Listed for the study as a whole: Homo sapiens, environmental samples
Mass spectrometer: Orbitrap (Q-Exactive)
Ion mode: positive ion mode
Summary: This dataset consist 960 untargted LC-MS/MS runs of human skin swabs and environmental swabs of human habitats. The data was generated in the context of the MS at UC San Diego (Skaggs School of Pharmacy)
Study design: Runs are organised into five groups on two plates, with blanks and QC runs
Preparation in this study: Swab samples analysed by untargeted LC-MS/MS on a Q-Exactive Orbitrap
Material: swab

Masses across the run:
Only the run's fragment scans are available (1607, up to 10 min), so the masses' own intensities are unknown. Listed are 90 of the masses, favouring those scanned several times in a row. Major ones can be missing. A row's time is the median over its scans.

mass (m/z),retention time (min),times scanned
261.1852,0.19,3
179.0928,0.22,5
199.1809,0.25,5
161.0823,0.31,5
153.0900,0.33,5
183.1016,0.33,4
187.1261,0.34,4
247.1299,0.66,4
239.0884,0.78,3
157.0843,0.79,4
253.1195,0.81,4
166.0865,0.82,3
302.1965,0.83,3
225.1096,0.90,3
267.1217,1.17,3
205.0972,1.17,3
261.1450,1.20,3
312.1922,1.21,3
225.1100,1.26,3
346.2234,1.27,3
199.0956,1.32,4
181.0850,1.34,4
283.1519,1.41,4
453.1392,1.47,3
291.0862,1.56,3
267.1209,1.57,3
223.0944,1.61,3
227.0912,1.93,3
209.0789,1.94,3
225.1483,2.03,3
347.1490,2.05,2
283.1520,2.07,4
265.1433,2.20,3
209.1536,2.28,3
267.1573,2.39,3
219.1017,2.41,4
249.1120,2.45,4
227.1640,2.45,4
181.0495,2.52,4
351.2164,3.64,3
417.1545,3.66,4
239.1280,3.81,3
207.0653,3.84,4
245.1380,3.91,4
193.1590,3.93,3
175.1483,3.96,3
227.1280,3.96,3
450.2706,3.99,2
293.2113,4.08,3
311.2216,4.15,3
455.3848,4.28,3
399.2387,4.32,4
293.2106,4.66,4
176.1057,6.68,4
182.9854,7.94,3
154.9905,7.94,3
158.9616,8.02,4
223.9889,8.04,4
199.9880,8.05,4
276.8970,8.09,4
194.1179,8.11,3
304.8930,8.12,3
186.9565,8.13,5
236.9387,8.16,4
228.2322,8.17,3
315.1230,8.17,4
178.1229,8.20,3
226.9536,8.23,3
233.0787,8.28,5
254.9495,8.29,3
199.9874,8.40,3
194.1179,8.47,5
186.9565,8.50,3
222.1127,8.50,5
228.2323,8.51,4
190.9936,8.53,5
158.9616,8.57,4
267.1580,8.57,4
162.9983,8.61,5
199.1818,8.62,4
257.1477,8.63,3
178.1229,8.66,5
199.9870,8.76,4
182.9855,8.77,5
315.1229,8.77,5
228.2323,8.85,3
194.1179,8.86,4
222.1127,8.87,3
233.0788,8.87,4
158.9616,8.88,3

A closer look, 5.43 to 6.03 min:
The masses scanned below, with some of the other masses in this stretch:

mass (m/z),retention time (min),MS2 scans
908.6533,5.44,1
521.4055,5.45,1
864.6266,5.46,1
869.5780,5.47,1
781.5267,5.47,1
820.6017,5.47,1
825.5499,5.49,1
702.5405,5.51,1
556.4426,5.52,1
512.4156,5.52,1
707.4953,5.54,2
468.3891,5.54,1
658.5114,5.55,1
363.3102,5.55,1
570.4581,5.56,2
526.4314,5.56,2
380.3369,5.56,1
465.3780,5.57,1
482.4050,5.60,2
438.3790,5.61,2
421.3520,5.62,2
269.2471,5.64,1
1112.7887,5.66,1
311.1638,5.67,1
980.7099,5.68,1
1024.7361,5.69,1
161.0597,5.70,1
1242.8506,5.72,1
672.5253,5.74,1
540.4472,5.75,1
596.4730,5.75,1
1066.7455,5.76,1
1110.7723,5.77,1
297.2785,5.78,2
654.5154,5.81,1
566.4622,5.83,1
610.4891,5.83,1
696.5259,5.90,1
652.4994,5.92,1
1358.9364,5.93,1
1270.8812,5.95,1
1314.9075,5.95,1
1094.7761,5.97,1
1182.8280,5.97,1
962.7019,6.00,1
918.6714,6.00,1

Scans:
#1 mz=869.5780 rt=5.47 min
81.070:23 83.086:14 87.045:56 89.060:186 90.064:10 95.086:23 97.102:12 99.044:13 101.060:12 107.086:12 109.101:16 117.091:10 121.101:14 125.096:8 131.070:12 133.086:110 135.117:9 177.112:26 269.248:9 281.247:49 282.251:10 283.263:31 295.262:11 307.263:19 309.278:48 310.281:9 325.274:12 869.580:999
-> Ion C42H86NaO16+, likely [M+Na]+ of C42H86O16; structure open. Estimated probability 0.84. Class: Organooxygen compounds. Another ion of the same compound would help confirm this.

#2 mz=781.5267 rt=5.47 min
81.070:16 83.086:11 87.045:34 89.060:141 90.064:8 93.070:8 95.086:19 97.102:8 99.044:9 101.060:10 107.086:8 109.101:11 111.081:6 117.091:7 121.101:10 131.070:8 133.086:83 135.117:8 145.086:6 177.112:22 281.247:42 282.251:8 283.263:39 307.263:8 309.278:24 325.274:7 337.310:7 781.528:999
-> Ion C38H78NaO14+, likely [M+Na]+ of C38H78O14; structure open. Another ion of the same compound would help confirm this. Estimated probability 0.70.

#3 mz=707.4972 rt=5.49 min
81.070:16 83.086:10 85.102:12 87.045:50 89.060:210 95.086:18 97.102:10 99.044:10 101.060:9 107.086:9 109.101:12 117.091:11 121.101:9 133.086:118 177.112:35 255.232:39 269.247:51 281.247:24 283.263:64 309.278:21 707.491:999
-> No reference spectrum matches. Candidate ion formulas, none certain: C36H72N2O9P+ 0.15; C37H71O12+ 0.14. Small ions: 109.101 C8H13+, 95.086 C7H11+, 89.060 C4H9O2+, 87.045 C4H7O2+, 81.070 C6H9+. Often a marker: 89.060 (polyethylene glycol unit); isomers are possible.

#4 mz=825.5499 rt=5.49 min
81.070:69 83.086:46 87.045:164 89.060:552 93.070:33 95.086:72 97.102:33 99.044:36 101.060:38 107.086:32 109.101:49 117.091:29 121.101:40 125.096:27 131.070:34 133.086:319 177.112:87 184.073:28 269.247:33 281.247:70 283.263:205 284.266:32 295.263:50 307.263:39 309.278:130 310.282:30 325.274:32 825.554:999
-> Ion C40H82NaO15+, likely [M+Na]+ of C40H82O15; structure open. Estimated probability 0.82. Class: Organooxygen compounds. Another ion of the same compound would help confirm this.

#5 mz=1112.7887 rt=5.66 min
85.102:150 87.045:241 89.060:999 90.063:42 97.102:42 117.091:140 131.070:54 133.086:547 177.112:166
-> Tentatively CCCCCCCCCCCCCCOCCOCCOCCOCCOCCOCCOCCOCCOCCOCCOCCOCCOCCOCCOCCOCCOCCOCCOCCOCCO or a related isomer (C54H110O21, [M+NH4]+). Estimated probability 0.68. Class: Organooxygen compounds.

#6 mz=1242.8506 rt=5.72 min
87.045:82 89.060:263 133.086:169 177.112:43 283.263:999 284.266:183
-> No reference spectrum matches. No confident formula. Small ions: 133.086 C6H13O3+, 89.060 C4H9O2+, 87.045 C4H7O2+. Often a marker: 133.086 (polyethylene glycol unit), 89.060 (polyethylene glycol unit); isomers are possible.

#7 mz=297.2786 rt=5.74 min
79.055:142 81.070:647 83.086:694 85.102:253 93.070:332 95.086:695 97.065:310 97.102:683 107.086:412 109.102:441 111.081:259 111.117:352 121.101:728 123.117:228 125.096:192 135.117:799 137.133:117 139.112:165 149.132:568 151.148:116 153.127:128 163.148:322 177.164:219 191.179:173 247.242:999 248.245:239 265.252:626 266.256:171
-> Fragments: 247.242 C18H31+, 135.117 C10H15+, 121.101 C9H13+, 95.086 C7H11+. Ion C19H37O2+, likely [M+H]+ of C19H36O2; structure open. Estimated probability 0.84.

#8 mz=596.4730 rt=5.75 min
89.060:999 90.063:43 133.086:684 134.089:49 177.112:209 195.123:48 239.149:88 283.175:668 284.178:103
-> Fragment formulas: 283.175 C12H27O7+, 239.149 C10H23O6+, 195.123 C8H19O5+. Ion C31H66NO9+, likely [M+NH4]+ of C31H62O9; structure open. Estimated probability 0.81. Class: Carboxylic acids and derivatives.
Structure candidates for C31H62O9 [M+NH4]+, most likely first: CCCCCCCCCCCCCCCOCCOCCOCCOCCOCCOCCOCCOC(C)=O (0.09) | CCCCCCCCCCCCCCCOCCOCCOCCOCCOCCOCCOCCC(=O)OC (0.05) | not listed (0.86)

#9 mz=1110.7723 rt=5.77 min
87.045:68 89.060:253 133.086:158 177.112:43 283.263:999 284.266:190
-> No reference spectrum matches. No confident formula. Small ions: 133.086 C6H13O3+, 89.060 C4H9O2+, 87.045 C4H7O2+. Often a marker: 133.086 (polyethylene glycol unit), 89.060 (polyethylene glycol unit); isomers are possible.

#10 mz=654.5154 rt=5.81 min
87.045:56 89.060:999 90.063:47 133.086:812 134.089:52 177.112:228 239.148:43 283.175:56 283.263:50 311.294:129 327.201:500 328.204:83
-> Fragment formulas: 327.201 C14H31O8+, 311.294 C20H39O2+, 283.175 C12H27O7+, 87.045 C4H7O2+. Ion C34H72NO10+, likely [M+NH4]+ of C34H68O10; structure open. Estimated probability 0.80.

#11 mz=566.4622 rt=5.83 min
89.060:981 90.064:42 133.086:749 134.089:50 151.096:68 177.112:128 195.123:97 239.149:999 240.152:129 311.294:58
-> Assigned ions: 311.294 C20H39O2+, 239.149 C10H23O6+, 195.123 C8H19O5+, 151.096 C6H15O4+. Ion C30H64NO8+, likely [M+NH4]+ of C30H60O8; structure open. Estimated probability 0.88.

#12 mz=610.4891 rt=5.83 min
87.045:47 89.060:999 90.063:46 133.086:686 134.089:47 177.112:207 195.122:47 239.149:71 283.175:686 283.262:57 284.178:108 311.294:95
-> Fragment formulas: 311.294 C20H39O2+, 283.175 C12H27O7+, 239.149 C10H23O6+. Best ion formula, uncertain: C32H68NO9+. Estimated probability 0.58.

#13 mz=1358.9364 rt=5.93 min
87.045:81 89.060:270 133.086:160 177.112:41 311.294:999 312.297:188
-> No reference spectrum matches. No confident formula. Small ions: 133.086 C6H13O3+, 89.060 C4H9O2+, 87.045 C4H7O2+. Often a marker: 133.086 (polyethylene glycol unit), 89.060 (polyethylene glycol unit); isomers are possible.

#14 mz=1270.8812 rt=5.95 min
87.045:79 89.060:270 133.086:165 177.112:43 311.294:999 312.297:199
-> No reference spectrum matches. No confident formula. Small ions: 133.086 C6H13O3+, 89.060 C4H9O2+, 87.045 C4H7O2+. Often a marker: 133.086 (polyethylene glycol unit), 89.060 (polyethylene glycol unit); isomers are possible.

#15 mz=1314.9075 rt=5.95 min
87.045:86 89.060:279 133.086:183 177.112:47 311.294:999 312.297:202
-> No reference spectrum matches. No confident formula. Small ions: 133.086 C6H13O3+, 89.060 C4H9O2+, 87.045 C4H7O2+. Often a marker: 133.086 (polyethylene glycol unit), 89.060 (polyethylene glycol unit); isomers are possible.

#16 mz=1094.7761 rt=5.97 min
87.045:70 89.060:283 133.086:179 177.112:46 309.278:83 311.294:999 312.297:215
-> Fragment formulas: 311.294 C20H39O2+, 133.086 C6H13O3+, 89.060 C4H9O2+. Ion C54H112NO20+, likely [M+NH4]+ of C54H108O20; structure open. Estimated probability 0.80.
Structure candidates for C54H108O20 [M+NH4]+, most likely first: CCCCCCCCCCCCCCCCCC(=O)OCCOCCOCCOCCOCCOCCOCCOCCOCCOCCOCCOCCOCCOCCOCCOCCOCCOCCO (in silico) (0.22) | not listed (0.78)

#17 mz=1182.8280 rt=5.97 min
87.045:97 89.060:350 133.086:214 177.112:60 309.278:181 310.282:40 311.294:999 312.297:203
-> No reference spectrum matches. No confident formula. Small ions: 89.060 C4H9O2+, 87.045 C4H7O2+. Often a marker: 89.060 (polyethylene glycol unit); isomers are possible.

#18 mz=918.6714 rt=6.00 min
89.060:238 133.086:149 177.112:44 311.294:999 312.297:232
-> Fragment formulas: 311.294 C20H39O2+, 133.086 C6H13O3+, 89.060 C4H9O2+. Likely CCCCCCCCCCCCCCCCCC(=O)OCCOCCOCCOCCOCCOCCOCCOCCOCCOCCOCCOCCOCCOCCO or a close isomer (C46H92O16, [M+NH4]+). Estimated probability 0.70. Class: Fatty Acyls.

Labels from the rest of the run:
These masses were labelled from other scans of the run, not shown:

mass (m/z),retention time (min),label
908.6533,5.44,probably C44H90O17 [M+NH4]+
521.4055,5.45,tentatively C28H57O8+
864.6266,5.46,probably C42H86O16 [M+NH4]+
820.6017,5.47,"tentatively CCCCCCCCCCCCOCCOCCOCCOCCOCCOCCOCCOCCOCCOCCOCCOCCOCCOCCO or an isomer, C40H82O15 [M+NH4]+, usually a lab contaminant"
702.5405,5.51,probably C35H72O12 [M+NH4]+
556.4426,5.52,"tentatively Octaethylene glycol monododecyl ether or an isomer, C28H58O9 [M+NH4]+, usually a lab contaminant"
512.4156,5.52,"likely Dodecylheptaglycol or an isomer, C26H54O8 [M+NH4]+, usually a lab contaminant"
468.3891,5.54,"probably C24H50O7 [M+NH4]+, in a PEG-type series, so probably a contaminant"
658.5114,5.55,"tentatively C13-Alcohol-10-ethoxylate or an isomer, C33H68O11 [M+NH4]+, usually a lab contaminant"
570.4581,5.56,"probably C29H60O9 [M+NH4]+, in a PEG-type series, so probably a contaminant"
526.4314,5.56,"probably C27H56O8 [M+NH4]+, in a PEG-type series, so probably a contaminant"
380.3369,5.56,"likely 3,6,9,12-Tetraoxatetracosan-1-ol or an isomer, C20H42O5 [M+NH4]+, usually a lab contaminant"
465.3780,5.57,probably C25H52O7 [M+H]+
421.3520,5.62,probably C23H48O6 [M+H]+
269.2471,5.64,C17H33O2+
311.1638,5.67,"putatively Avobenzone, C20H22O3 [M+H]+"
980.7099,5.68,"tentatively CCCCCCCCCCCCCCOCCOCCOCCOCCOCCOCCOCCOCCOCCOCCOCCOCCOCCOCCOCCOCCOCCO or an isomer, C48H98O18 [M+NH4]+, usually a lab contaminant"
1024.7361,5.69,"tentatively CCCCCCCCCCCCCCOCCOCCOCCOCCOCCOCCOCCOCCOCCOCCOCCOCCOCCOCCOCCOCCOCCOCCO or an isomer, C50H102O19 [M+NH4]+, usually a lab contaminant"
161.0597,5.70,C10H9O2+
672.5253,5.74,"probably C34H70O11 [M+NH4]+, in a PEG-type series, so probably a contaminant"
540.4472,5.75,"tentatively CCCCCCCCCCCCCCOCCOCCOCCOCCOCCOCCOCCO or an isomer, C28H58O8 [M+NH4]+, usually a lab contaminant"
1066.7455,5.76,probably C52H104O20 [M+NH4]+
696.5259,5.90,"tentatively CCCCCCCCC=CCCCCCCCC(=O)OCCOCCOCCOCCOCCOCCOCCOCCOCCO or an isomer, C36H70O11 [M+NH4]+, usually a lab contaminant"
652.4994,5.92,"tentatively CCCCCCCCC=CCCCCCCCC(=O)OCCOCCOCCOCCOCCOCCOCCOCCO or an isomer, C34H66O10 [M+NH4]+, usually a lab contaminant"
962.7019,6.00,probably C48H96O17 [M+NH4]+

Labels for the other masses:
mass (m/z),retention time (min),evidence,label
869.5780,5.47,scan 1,probably C42H86O16 [M+Na]+
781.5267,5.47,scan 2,probably C38H78O14 [M+Na]+
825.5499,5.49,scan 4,probably C40H82O15 [M+Na]+
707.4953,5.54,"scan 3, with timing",probably [M+Na]+ of the molecule that gives 702.5405 (C35H72O12)
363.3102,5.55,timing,"probably [M+H]+ of the molecule that gives 380.3369 (likely 3,6,9,12-Tetraoxatetracosan-1-ol or an isomer), usually a lab contaminant"
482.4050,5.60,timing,probably [M+NH4]+ of the molecule that gives 465.3780 (C25H52O7)
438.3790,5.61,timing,probably [M+NH4]+ of the molecule that gives 421.3520 (C23H48O6)
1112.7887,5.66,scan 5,"tentatively CCCCCCCCCCCCCCOCCOCCOCCOCCOCCOCCOCCOCCOCCOCCOCCOCCOCCOCCOCCOCCOCCOCCOCCOCCO or an isomer, C54H110O21 [M+NH4]+, usually a lab contaminant"
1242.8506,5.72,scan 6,no label
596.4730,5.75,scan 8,probably C31H62O9 [M+NH4]+
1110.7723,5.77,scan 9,no label
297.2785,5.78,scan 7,probably C19H36O2 [M+H]+
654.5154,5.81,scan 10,probably C34H68O10 [M+NH4]+
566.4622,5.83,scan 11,probably C30H60O8 [M+NH4]+
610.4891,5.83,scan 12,tentatively C32H68NO9+
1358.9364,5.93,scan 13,no label
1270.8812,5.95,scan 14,no label
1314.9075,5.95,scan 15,no label
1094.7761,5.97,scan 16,probably C54H108O20 [M+NH4]+
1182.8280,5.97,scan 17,no label
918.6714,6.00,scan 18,"likely CCCCCCCCCCCCCCCCCC(=O)OCCOCCOCCOCCOCCOCCOCCOCCOCCOCCOCCOCCOCCOCCO or an isomer, C46H92O16 [M+NH4]+, usually a lab contaminant"

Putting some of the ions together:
- At 5.51 min, 2 masses probably come from one molecule, C35H72O12: 702.5405 [M+NH4]+ and 707.4953 [M+Na]+.
- At 5.56 min, 2 masses probably come from one molecule, likely 3,6,9,12-Tetraoxatetracosan-1-ol or an isomer (C20H42O5), usually a lab contaminant: 380.3369 [M+NH4]+ and 363.3102 [M+H]+.
- At 5.57 min, 2 masses probably come from one molecule, C25H52O7: 465.3780 [M+H]+ and 482.4050 [M+NH4]+.
- At 5.62 min, 2 masses probably come from one molecule, C23H48O6: 421.3520 [M+H]+ and 438.3790 [M+NH4]+.